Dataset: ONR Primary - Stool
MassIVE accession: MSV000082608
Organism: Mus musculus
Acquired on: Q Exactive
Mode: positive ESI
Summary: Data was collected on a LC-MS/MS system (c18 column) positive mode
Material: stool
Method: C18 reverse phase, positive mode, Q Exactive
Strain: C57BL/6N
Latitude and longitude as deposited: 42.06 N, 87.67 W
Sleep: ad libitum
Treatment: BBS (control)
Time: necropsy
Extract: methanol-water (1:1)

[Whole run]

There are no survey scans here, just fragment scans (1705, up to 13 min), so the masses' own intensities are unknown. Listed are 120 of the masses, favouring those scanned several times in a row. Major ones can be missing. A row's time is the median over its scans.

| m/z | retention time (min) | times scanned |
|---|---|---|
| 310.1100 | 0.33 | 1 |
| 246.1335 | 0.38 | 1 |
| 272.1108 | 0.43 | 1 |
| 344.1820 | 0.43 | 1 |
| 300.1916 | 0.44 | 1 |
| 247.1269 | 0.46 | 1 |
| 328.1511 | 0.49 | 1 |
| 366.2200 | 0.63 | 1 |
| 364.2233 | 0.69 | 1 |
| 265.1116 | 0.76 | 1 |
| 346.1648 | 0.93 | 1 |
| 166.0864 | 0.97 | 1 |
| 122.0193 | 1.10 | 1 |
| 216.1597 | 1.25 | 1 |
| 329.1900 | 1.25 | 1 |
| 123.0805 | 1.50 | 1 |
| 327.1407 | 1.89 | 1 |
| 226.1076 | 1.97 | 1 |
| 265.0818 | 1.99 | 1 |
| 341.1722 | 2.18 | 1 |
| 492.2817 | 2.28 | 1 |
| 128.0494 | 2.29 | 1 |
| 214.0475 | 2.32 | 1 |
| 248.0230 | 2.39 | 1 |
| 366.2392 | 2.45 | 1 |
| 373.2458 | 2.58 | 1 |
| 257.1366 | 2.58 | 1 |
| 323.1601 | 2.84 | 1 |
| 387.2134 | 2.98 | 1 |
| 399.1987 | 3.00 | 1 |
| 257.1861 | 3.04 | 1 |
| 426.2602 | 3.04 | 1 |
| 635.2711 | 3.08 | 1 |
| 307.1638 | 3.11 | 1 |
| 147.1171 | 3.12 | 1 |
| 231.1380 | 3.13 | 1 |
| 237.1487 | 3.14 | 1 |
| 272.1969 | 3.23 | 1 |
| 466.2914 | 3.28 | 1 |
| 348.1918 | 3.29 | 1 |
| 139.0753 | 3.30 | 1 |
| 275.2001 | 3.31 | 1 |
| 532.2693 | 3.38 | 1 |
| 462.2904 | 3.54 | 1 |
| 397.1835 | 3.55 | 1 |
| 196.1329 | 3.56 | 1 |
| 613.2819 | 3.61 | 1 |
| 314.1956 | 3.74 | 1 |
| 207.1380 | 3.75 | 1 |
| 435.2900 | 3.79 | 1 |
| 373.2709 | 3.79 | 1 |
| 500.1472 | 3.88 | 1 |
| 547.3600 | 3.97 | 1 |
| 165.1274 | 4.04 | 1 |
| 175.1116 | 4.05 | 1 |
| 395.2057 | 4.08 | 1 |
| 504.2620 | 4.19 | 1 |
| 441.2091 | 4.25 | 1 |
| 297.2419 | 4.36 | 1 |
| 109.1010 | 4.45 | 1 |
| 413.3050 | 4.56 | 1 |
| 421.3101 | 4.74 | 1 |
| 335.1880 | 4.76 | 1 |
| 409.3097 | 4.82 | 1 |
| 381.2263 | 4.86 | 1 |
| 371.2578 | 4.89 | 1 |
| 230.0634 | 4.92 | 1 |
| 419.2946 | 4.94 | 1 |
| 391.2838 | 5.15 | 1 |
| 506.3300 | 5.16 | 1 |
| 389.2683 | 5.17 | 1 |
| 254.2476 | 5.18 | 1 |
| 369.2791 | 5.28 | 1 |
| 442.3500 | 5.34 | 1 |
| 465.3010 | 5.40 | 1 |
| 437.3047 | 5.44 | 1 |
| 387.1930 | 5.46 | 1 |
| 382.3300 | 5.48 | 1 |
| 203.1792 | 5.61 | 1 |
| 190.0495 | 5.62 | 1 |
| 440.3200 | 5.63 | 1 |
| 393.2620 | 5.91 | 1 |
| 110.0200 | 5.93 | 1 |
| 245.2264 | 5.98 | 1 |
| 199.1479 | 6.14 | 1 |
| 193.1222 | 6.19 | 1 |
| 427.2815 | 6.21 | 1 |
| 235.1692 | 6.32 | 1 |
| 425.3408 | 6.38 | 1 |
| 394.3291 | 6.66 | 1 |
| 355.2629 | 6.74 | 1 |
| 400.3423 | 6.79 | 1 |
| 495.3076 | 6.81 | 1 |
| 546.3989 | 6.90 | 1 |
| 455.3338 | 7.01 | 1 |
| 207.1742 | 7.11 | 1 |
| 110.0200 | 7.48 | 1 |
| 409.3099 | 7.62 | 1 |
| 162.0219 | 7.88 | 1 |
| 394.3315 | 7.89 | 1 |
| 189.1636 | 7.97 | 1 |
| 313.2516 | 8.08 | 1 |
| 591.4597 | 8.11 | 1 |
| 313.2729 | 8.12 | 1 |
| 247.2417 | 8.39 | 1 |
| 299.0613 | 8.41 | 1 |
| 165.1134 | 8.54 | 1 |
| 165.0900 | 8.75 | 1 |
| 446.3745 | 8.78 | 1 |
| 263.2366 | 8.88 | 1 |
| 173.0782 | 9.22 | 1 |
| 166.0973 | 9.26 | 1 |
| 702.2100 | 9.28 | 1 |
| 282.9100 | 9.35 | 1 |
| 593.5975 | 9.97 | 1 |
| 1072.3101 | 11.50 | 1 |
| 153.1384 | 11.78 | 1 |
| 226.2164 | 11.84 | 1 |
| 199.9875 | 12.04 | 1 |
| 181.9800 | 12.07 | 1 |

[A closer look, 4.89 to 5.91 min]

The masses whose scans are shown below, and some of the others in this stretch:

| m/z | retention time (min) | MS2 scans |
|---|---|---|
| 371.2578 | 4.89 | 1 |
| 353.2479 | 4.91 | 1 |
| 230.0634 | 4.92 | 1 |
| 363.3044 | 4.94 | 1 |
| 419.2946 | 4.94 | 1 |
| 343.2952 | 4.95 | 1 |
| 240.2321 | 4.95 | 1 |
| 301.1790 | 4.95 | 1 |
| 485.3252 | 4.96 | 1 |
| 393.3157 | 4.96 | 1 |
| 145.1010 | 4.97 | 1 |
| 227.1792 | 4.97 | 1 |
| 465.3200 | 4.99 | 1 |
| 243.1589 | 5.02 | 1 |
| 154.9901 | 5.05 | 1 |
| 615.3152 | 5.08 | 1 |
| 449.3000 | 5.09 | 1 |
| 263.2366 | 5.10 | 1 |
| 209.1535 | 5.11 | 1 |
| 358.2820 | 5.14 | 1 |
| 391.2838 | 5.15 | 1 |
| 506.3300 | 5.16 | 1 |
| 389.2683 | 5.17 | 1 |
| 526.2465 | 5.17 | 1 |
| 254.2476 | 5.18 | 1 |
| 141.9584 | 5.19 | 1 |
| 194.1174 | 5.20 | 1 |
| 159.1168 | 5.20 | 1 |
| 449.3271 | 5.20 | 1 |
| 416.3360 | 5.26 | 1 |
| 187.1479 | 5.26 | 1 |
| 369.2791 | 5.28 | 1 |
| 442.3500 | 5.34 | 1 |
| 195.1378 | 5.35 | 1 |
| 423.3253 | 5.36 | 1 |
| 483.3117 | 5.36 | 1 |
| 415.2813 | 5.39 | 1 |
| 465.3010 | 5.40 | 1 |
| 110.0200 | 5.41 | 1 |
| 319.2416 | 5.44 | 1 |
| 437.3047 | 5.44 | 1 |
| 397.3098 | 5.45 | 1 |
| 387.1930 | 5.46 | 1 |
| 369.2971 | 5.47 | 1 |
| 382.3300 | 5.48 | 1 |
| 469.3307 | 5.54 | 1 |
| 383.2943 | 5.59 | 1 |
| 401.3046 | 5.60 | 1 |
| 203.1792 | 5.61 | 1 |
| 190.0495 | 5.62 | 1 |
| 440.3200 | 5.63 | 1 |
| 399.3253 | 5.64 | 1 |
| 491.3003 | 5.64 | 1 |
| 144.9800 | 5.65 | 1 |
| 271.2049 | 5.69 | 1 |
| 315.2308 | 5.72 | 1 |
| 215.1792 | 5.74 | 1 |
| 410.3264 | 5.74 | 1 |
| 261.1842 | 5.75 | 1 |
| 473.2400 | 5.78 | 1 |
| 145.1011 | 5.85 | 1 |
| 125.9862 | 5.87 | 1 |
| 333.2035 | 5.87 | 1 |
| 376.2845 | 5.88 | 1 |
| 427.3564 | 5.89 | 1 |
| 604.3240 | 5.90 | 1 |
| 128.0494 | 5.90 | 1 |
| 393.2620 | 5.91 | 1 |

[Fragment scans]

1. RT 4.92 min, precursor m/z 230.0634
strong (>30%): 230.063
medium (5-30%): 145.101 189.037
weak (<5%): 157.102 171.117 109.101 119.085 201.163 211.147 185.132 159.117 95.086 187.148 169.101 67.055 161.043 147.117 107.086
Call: No confident formula. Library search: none.

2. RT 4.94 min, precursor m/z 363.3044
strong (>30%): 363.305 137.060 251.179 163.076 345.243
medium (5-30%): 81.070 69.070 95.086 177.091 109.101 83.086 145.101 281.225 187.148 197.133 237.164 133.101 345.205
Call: By mass alone: 145.101 C11H13+, 133.101 C10H13+, 109.101 C8H13+, 95.086 C7H11+, 83.086 C6H11+, 81.070 C6H9+, 69.070 C5H9+. No confident formula. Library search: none.

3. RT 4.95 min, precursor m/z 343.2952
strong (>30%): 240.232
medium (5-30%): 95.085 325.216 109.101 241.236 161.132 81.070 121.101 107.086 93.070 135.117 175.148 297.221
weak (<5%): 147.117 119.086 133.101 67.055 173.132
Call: Ion formula C19H39N2O3+; adduct and structure open. (p = 0.95). Class: Carboxylic acids and derivatives. A better scan would help confirm this.
Peak assignments: 81.070 = C6H9+; 93.070 = C7H9+; 95.085 = C7H11+; 107.086 = C8H11+; 109.101 = C8H13+; 121.101 = C9H13+; 135.117 = C10H15+; 161.132 = C12H17+; 175.148 = C13H19+; 240.232 = C15H30NO+

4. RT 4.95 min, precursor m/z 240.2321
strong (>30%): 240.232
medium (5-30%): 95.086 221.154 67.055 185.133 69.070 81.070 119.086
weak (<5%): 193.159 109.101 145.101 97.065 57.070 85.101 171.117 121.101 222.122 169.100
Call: Ion formula probably C15H30NO+. (p = 0.77).
Peak assignments: 57.070 = C4H9+; 67.055 = C5H7+; 69.070 = C5H9+; 81.070 = C6H9+; 85.101 = C6H13+; 95.086 = C7H11+; 97.065 = C6H9O+; 109.101 = C8H13+; 119.086 = C9H11+; 121.101 = C9H13+; 240.232 = C15H30NO+ (precursor)

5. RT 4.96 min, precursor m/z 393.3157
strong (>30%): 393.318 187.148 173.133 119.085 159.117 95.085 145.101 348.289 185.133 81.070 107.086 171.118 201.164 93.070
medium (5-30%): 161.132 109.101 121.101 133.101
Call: Candidate ion formulas, none certain: C28H41O+, score 0.69. Under C28H41O+: assigned product ions: 201.164 C15H21+, 187.148 C14H19+, 185.133 C14H17+, 173.133 C13H17+, 171.118 C13H15+, 161.132 C12H17+, 159.117 C12H15+, 145.101 C11H13+, 133.101 C10H13+, 121.101 C9H13+, 119.085 C9H11+, 109.101 C8H13+, 107.086 C8H11+, 95.085 C7H11+, 93.070 C7H9+, 81.070 C6H9+. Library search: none.

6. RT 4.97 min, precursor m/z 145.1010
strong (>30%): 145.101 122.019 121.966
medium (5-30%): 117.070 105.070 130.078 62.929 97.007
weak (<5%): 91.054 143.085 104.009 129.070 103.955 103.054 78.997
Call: Ion formula C11H13+; adduct and structure open. A better scan would help confirm this.

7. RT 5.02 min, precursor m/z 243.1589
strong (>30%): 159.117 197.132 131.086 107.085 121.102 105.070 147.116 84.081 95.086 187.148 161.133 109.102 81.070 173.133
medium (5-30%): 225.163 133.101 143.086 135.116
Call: By mass alone: 135.116 C10H15+, 121.102 C9H13+, 109.102 C8H13+, 107.085 C8H11+, 95.086 C7H11+, 84.081 C5H10N+, 81.070 C6H9+. No confident formula. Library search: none.

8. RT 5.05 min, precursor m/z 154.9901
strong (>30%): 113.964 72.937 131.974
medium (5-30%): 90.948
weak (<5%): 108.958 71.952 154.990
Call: Likely inorganic or metal-containing ion. (p = 0.80)

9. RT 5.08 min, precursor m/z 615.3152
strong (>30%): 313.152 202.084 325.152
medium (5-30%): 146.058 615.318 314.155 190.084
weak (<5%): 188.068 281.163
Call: Likely Urobilinogen, CCC1=C(C)C(Cc2[nH]c(Cc3[nH]c(CC4NC(=O)C(C)=C4CC)c(C)c3CCC(=O)O)c(CCC(=O)O)c2C)NC1=O (C33H44N4O6, [M+Na]+). (p = 0.74). Class: Tetrapyrroles and derivatives.
Structure candidates for C33H44N4O6 [M+Na]+, most likely first: Urobilinogen, CCC1=C(C)C(Cc2[nH]c(Cc3[nH]c(CC4NC(=O)C(C)=C4CC)c(C)c3CCC(=O)O)c(CCC(=O)O)c2C)NC1=O 74%; CCC1=C(C)C(Cc2[nH]c(Cc3[nH]c(CC4NC(=O)C(CC)=C4C)c(C)c3CCC(=O)O)c(CCC(=O)O)c2C)NC1=O 8%; something else 18%
Peak assignments: 146.058 = C7H9NNaO+; 190.084 = C9H13NNaO2+; 202.084 = C10H13NNaO2+; 615.318 = C33H44N4NaO6+ (precursor)

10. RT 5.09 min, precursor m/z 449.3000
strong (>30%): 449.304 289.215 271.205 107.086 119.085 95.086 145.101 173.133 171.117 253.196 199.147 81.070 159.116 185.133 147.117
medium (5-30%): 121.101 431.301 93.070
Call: By mass alone: 173.133 C13H17+, 171.117 C13H15+, 159.116 C12H15+, 147.117 C11H15+, 145.101 C11H13+, 121.101 C9H13+, 119.085 C9H11+, 107.086 C8H11+, 95.086 C7H11+, 93.070 C7H9+, 81.070 C6H9+. No confident formula. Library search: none.

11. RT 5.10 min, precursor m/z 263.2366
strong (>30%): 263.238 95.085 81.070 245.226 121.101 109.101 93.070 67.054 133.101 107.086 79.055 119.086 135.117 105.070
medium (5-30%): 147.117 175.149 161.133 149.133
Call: Ion formula C18H31O+; adduct and structure open. (p = 1.00). Class: Fatty Acyls.
Peak assignments: 67.054 = C5H7+; 79.055 = C6H7+; 81.070 = C6H9+; 93.070 = C7H9+; 95.085 = C7H11+; 105.070 = C8H9+; 107.086 = C8H11+; 109.101 = C8H13+; 119.086 = C9H11+; 121.101 = C9H13+; 133.101 = C10H13+; 135.117 = C10H15+; 147.117 = C11H15+; 149.133 = C11H17+; 161.133 = C12H17+; 175.149 = C13H19+ loss of C5H12O; 245.226 = C18H29+ loss of H2O; 263.238 = C18H31O+ (precursor)

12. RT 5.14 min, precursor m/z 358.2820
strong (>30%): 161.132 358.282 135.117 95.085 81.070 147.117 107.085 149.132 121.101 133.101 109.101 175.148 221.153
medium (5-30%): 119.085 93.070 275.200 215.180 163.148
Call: Ion formula C24H37O2+; adduct and structure open. The selected precursor is its M+1 isotope peak. (p = 0.97)

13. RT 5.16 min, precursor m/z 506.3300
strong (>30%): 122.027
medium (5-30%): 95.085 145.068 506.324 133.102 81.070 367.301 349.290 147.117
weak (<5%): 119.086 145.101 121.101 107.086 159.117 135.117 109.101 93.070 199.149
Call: Ion formula probably C29H48NO4S+. (p = 0.53).
Peak assignments: 81.070 = C6H9+; 93.070 = C7H9+; 95.085 = C7H11+; 107.086 = C8H11+; 109.101 = C8H13+; 119.086 = C9H11+; 121.101 = C9H13+; 122.027 = C3H8NO2S+; 133.102 = C10H13+; 135.117 = C10H15+; 145.068 = C7H13OS+; 145.101 = C11H13+; 147.117 = C11H15+; 159.117 = C12H15+; 349.290 = C26H37+; 506.324 = C29H48NO4S+ (precursor)

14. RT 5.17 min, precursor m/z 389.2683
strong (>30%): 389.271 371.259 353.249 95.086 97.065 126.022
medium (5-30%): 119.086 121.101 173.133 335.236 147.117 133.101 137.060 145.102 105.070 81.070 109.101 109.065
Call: [M+H]+ of C24H36O4; a weak lead is 7alpha-hydroxy-3-oxochol-4-en-24-oate, CC(CCC(=O)O)C1CCC2C3C(O)CC4=CC(=O)CCC4(C)C3CCC12C or something close to it. (p = 0.56). Class: Steroids and steroid derivatives.
Structure candidates for C24H36O4 [M+H]+, most likely first: 7alpha-hydroxy-3-oxochol-4-en-24-oate, CC(CCC(=O)O)C1CCC2C3C(O)CC4=CC(=O)CCC4(C)C3CCC12C 27%; 6beta-Hydroxy-3-oxochol-4-en-24-oic Acid, CC(CCC(=O)O)C1CCC2C3CC(O)C4=CC(=O)CCC4(C)C3CCC12C 19%; CC(CCC(=O)O)C1CCC2C3CCC4=CC(=O)CCC4(C)C3(O)CCC12C 3%; something else 51%
Peak assignments: 81.070 = C6H9+; 95.086 = C7H11+; 97.065 = C6H9O+; 105.070 = C8H9+; 109.065 = C7H9O+; 109.101 = C8H13+; 119.086 = C9H11+; 121.101 = C9H13+; 133.101 = C10H13+; 137.060 = C8H9O2+; 145.102 = C11H13+; 147.117 = C11H15+; 173.133 = C13H17+; 335.236 = C24H31O+ loss of 3 H2O; 353.249 = C24H33O2+ loss of 2 H2O; 371.259 = C24H35O3+ loss of H2O; 389.271 = C24H37O4+ (precursor)

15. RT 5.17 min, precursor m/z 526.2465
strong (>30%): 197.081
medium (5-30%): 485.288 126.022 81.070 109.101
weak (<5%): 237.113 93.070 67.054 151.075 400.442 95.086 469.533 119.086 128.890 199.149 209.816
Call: Ion formula probably C26H40NO8S+. (p = 0.81).
Peak assignments: 81.070 = C6H9+; 93.070 = C7H9+; 109.101 = C8H13+; 126.022 = C2H8NO3S+; 197.081 = C10H13O4+; 237.113 = C13H17O4+

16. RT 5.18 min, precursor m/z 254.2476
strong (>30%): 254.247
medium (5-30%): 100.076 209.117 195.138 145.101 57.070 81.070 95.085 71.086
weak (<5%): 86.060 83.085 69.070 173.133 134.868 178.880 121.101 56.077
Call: Ion formula probably C16H32NO+. (p = 0.80).
Peak assignments: 57.070 = C4H9+; 69.070 = C5H9+; 71.086 = C5H11+; 81.070 = C6H9+; 83.085 = C6H11+; 86.060 = C4H8NO+; 95.085 = C7H11+; 100.076 = C5H10NO+; 121.101 = C9H13+; 254.247 = C16H32NO+ (precursor)

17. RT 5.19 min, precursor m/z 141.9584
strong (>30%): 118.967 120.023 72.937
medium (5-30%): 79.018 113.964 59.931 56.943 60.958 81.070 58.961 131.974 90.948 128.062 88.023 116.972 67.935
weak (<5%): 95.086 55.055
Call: Likely inorganic or metal-containing ion. (p = 0.80)

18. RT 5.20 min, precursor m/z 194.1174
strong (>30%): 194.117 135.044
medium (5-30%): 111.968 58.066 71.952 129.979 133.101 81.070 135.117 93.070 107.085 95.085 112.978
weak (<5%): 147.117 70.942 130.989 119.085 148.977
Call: Likely formula C11H16NO2 ([M]+, ion C11H16NO2+). (p = 0.78).
Structure candidates for C11H16NO2 [M]+, most likely first: (4-carboxyphenyl)methyl-trimethylazanium, C[N+](C)(C)Cc1ccc(C(=O)O)cc1 48%; (3-carboxyphenyl)methyl-trimethylazanium, C[N+](C)(C)Cc1cccc(C(=O)O)c1 3%; something else 49%
Peak assignments: 58.066 = C3H8N+; 81.070 = C6H9+; 93.070 = C7H9+; 95.085 = C7H11+ loss of C4H5NO2; 107.085 = C8H11+ loss of C3H5NO2; 119.085 = C9H11+ loss of C2H5NO2; 133.101 = C10H13+ loss of CH3NO2; 135.044 = C8H7O2+ loss of C3H9N; 135.117 = C10H15+ loss of CHNO2; 194.117 = C11H16NO2+ (precursor)

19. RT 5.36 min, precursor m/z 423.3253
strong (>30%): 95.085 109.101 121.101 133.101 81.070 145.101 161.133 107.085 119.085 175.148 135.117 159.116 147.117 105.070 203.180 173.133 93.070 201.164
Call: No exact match. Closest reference: Ursolic acid, CC1CCC2(C(=O)O)CCC3(C)C(=CCC4C5(C)CCC(O)C(C)(C)C5CCC43C)C2C1C ([M+H-H2O]+ 439.3571), shifted by -16.0313 (-CH4). Ion formula C29H43O2+. The link is tentative.
Peak assignments: 81.070 = C6H9+; 93.070 = C7H9+; 95.085 = C7H11+; 105.070 = C8H9+; 107.085 = C8H11+; 109.101 = C8H13+; 119.085 = C9H11+; 121.101 = C9H13+; 133.101 = C10H13+; 135.117 = C10H15+; 145.101 = C11H13+; 147.117 = C11H15+; 159.116 = C12H15+; 161.133 = C12H17+; 173.133 = C13H17+; 175.148 = C13H19+; 201.164 = C15H21+; 203.180 = C15H23+

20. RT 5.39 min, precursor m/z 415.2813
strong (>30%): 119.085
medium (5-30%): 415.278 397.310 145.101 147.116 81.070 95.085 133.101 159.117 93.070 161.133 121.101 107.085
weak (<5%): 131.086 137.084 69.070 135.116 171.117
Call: Likely formula C24H40O4 ([M+Na]+, ion C24H40NaO4+). (p = 1.00).
Structure candidates for C24H40O4 [M+Na]+, most likely first: Deoxycholic acid, CC(CCC(=O)O)C1CCC2C3CCC4CC(O)CCC4(C)C3CC(O)C12C 20%; ChenoDeoxyCholic acid, CC(CCC(=O)O)C1CCC2C3C(O)CC4CC(O)CCC4(C)C3CCC12C 7%; Hyodeoxycholic acid, CC(CCC(=O)O)C1CCC2C3CC(O)C4CC(O)CCC4(C)C3CCC12C 6%; COC(=O)CC(C)C1CCC2C3C(O)CC4CC(O)CCC4(C)C3CCC12C 4%; something else 63%
Peak assignments: 69.070 = C5H9+; 81.070 = C6H9+; 93.070 = C7H9+; 95.085 = C7H11+; 107.085 = C8H11+; 119.085 = C9H11+; 121.101 = C9H13+; 131.086 = C10H11+; 133.101 = C10H13+; 135.116 = C10H15+; 145.101 = C11H13+; 147.116 = C11H15+; 159.117 = C12H15+; 161.133 = C12H17+; 171.117 = C13H15+; 415.278 = C24H40NaO4+ (precursor)

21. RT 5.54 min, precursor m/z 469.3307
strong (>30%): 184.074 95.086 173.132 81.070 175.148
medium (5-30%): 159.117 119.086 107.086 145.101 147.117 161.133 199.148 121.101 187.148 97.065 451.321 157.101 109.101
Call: Precursor loses H2O to 451.321. By mass alone: 173.132 C13H17+, 161.133 C12H17+, 159.117 C12H15+, 157.101 C12H13+, 147.117 C11H15+, 145.101 C11H13+, 121.101 C9H13+, 119.086 C9H11+, 109.101 C8H13+, 107.086 C8H11+, 97.065 C6H9O+, 95.086 C7H11+, 81.070 C6H9+. No confident formula. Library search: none.

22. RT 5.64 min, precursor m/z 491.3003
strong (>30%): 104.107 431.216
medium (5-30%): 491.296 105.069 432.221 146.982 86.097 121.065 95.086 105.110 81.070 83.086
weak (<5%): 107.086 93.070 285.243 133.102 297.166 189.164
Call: By mass alone: 121.065 C8H9O+, 105.069 C8H9+, 104.107 C5H14NO+, 95.086 C7H11+, 86.097 C5H12N+, 83.086 C6H11+, 81.070 C6H9+. No confident formula. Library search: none.

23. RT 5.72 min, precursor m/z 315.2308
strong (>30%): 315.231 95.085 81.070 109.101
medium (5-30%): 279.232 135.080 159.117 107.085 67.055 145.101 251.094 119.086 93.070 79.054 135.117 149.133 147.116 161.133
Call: Ion formula C21H31O2+; adduct and structure open. (p = 1.00).
Structure candidates, most likely first: oxymetholone, CC12CC(=CO)C(=O)CC1CCC1C2CCC2(C)C1CCC2(C)O as [M+H-H2O]+ 20%; CC12CCC3C(CCC4CCCCC43C)C1CC=C2C(=O)C=O as [M+H]+ 7%; C#CCC12CCC3C(CCC4CC(O)CCC43C)C1CC=C2O as [M+H]+ 6%; 3,5-Cyclo-5alpha,17alpha-pregn-20-yne-6beta,17-diol, C#CC1(O)CCC2C3CC(O)C45CC4CCC5(C)C3CCC21C as [M+H]+ 4%; 17-alpha-Pregn-5-en-20-yne-3-beta,17-beta-diol, C#CC1(O)CCC2C3CC=C4CC(O)CCC4(C)C3CCC21C as [M+H]+ 3%; something else 60%
Peak assignments: 67.055 = C5H7+; 79.054 = C6H7+; 81.070 = C6H9+; 93.070 = C7H9+; 95.085 = C7H11+; 107.085 = C8H11+; 109.101 = C8H13+; 119.086 = C9H11+; 135.080 = C9H11O+; 135.117 = C10H15+; 145.101 = C11H13+; 147.116 = C11H15+; 149.133 = C11H17+; 159.117 = C12H15+; 161.133 = C12H17+; 315.231 = C21H31O2+ (precursor)

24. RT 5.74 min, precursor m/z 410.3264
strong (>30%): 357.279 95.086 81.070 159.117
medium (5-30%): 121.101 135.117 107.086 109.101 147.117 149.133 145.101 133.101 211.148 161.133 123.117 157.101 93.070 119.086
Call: Tentative: ChenoDeoxyCholic acid (C24H40O4, [M+NH4]+), CC(CCC(=O)O)C1CCC2C3C(O)CC4CC(O)CCC4(C)C3CCC12C, or a close isomer. Ambiguous: Deoxycholic acid (CC(CCC(=O)O)C1CCC2C3CCC4CC(O)CCC4(C)C3CC(O)C12C) fits too. Compound class: Lipids and lipid-like molecules / Steroids and steroid derivatives.
Peak assignments: 81.070 = C6H9+; 93.070 = C7H9+; 95.086 = C7H11+; 107.086 = C8H11+; 109.101 = C8H13+; 119.086 = C9H11+; 121.101 = C9H13+; 123.117 = C9H15+; 133.101 = C10H13+; 135.117 = C10H15+; 145.101 = C11H13+; 147.117 = C11H15+; 149.133 = C11H17+; 159.117 = C12H15+; 161.133 = C12H17+; 357.279 = C24H37O2+ loss of 2 H2O + NH3

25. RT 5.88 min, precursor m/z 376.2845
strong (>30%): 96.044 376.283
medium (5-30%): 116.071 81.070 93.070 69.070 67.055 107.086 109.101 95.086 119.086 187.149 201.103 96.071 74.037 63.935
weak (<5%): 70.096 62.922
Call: Ion formula C23H38NO3+; adduct and structure open. (p = 0.99).
Peak assignments: 67.055 = C5H7+; 69.070 = C5H9+; 81.070 = C6H9+; 93.070 = C7H9+; 95.086 = C7H11+; 96.044 = C5H6NO+; 107.086 = C8H11+; 109.101 = C8H13+; 116.071 = C5H10NO2+; 119.086 = C9H11+; 376.283 = C23H38NO3+ (precursor)

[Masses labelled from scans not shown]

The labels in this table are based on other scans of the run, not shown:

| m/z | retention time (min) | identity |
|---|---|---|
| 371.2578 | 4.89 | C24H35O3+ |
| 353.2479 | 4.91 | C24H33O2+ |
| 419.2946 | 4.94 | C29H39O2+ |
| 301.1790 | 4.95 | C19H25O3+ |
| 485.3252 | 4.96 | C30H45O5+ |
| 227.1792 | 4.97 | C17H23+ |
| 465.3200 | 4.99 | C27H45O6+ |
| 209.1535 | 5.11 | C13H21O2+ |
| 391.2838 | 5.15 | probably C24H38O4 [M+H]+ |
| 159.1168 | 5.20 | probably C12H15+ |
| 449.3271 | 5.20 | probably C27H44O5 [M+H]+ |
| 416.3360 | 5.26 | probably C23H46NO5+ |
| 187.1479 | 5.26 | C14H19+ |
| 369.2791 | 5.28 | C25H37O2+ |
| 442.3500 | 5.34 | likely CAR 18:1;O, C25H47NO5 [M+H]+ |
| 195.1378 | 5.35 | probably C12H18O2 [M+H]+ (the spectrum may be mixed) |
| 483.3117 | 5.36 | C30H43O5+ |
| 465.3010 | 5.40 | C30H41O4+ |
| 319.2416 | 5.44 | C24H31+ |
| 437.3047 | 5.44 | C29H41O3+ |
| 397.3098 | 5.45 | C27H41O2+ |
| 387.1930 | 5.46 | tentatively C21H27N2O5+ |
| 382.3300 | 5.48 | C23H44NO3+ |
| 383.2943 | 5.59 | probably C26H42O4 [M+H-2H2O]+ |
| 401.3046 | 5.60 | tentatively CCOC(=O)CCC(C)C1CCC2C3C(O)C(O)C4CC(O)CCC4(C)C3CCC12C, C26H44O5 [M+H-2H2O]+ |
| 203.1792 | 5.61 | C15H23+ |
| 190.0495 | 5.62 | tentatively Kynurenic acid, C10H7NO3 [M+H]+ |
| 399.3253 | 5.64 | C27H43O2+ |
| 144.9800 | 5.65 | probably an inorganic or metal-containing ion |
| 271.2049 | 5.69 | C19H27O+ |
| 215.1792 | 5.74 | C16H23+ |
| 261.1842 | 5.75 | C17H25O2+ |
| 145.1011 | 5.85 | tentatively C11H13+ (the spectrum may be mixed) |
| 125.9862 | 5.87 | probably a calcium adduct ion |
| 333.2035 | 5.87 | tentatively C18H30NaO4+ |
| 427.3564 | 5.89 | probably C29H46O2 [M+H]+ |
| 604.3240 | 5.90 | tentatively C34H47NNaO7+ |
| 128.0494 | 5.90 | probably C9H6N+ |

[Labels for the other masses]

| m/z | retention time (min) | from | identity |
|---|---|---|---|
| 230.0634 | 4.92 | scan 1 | not assigned |
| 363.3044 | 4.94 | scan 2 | not assigned |
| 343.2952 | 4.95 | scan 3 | probably C19H39N2O3+ |
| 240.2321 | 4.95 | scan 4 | tentatively C15H30NO+ |
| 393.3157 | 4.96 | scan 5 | not assigned |
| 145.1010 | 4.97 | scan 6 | probably C11H13+ |
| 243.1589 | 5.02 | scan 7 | not assigned |
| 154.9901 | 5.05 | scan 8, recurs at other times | probably an inorganic or metal-containing ion (perhaps background, or a peak's tail) |
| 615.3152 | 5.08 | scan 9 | likely Urobilinogen, C33H44N4O6 [M+Na]+ |
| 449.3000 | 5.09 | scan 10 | not assigned |
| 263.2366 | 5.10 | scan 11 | C18H31O+ |
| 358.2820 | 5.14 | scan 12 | perhaps an isotope peak of C24H37O2+ |
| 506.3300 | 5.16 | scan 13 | tentatively C29H48NO4S+ |
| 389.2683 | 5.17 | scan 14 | tentatively 7alpha-hydroxy-3-oxochol-4-en-24-oate or an isomer, C24H36O4 [M+H]+ |
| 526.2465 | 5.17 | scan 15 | tentatively C26H40NO8S+ |
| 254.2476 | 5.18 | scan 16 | tentatively C16H32NO+ |
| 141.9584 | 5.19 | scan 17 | probably an inorganic or metal-containing ion |
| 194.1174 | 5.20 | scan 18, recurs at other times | probably C11H16NO2 [M]+ (perhaps background, or a peak's tail) |
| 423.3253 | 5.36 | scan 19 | C29H43O2+ |
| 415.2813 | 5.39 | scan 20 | probably C24H40O4 [M+Na]+ |
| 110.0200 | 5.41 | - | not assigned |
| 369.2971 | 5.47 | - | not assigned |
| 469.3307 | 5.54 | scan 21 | not assigned |
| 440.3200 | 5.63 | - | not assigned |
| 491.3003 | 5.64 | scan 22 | not assigned |
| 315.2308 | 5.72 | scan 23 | C21H31O2+ |
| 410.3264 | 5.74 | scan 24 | tentatively ChenoDeoxyCholic acid or an isomer, C24H40O4 [M+NH4]+ |
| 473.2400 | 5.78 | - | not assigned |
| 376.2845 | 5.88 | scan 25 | C23H38NO3+ |
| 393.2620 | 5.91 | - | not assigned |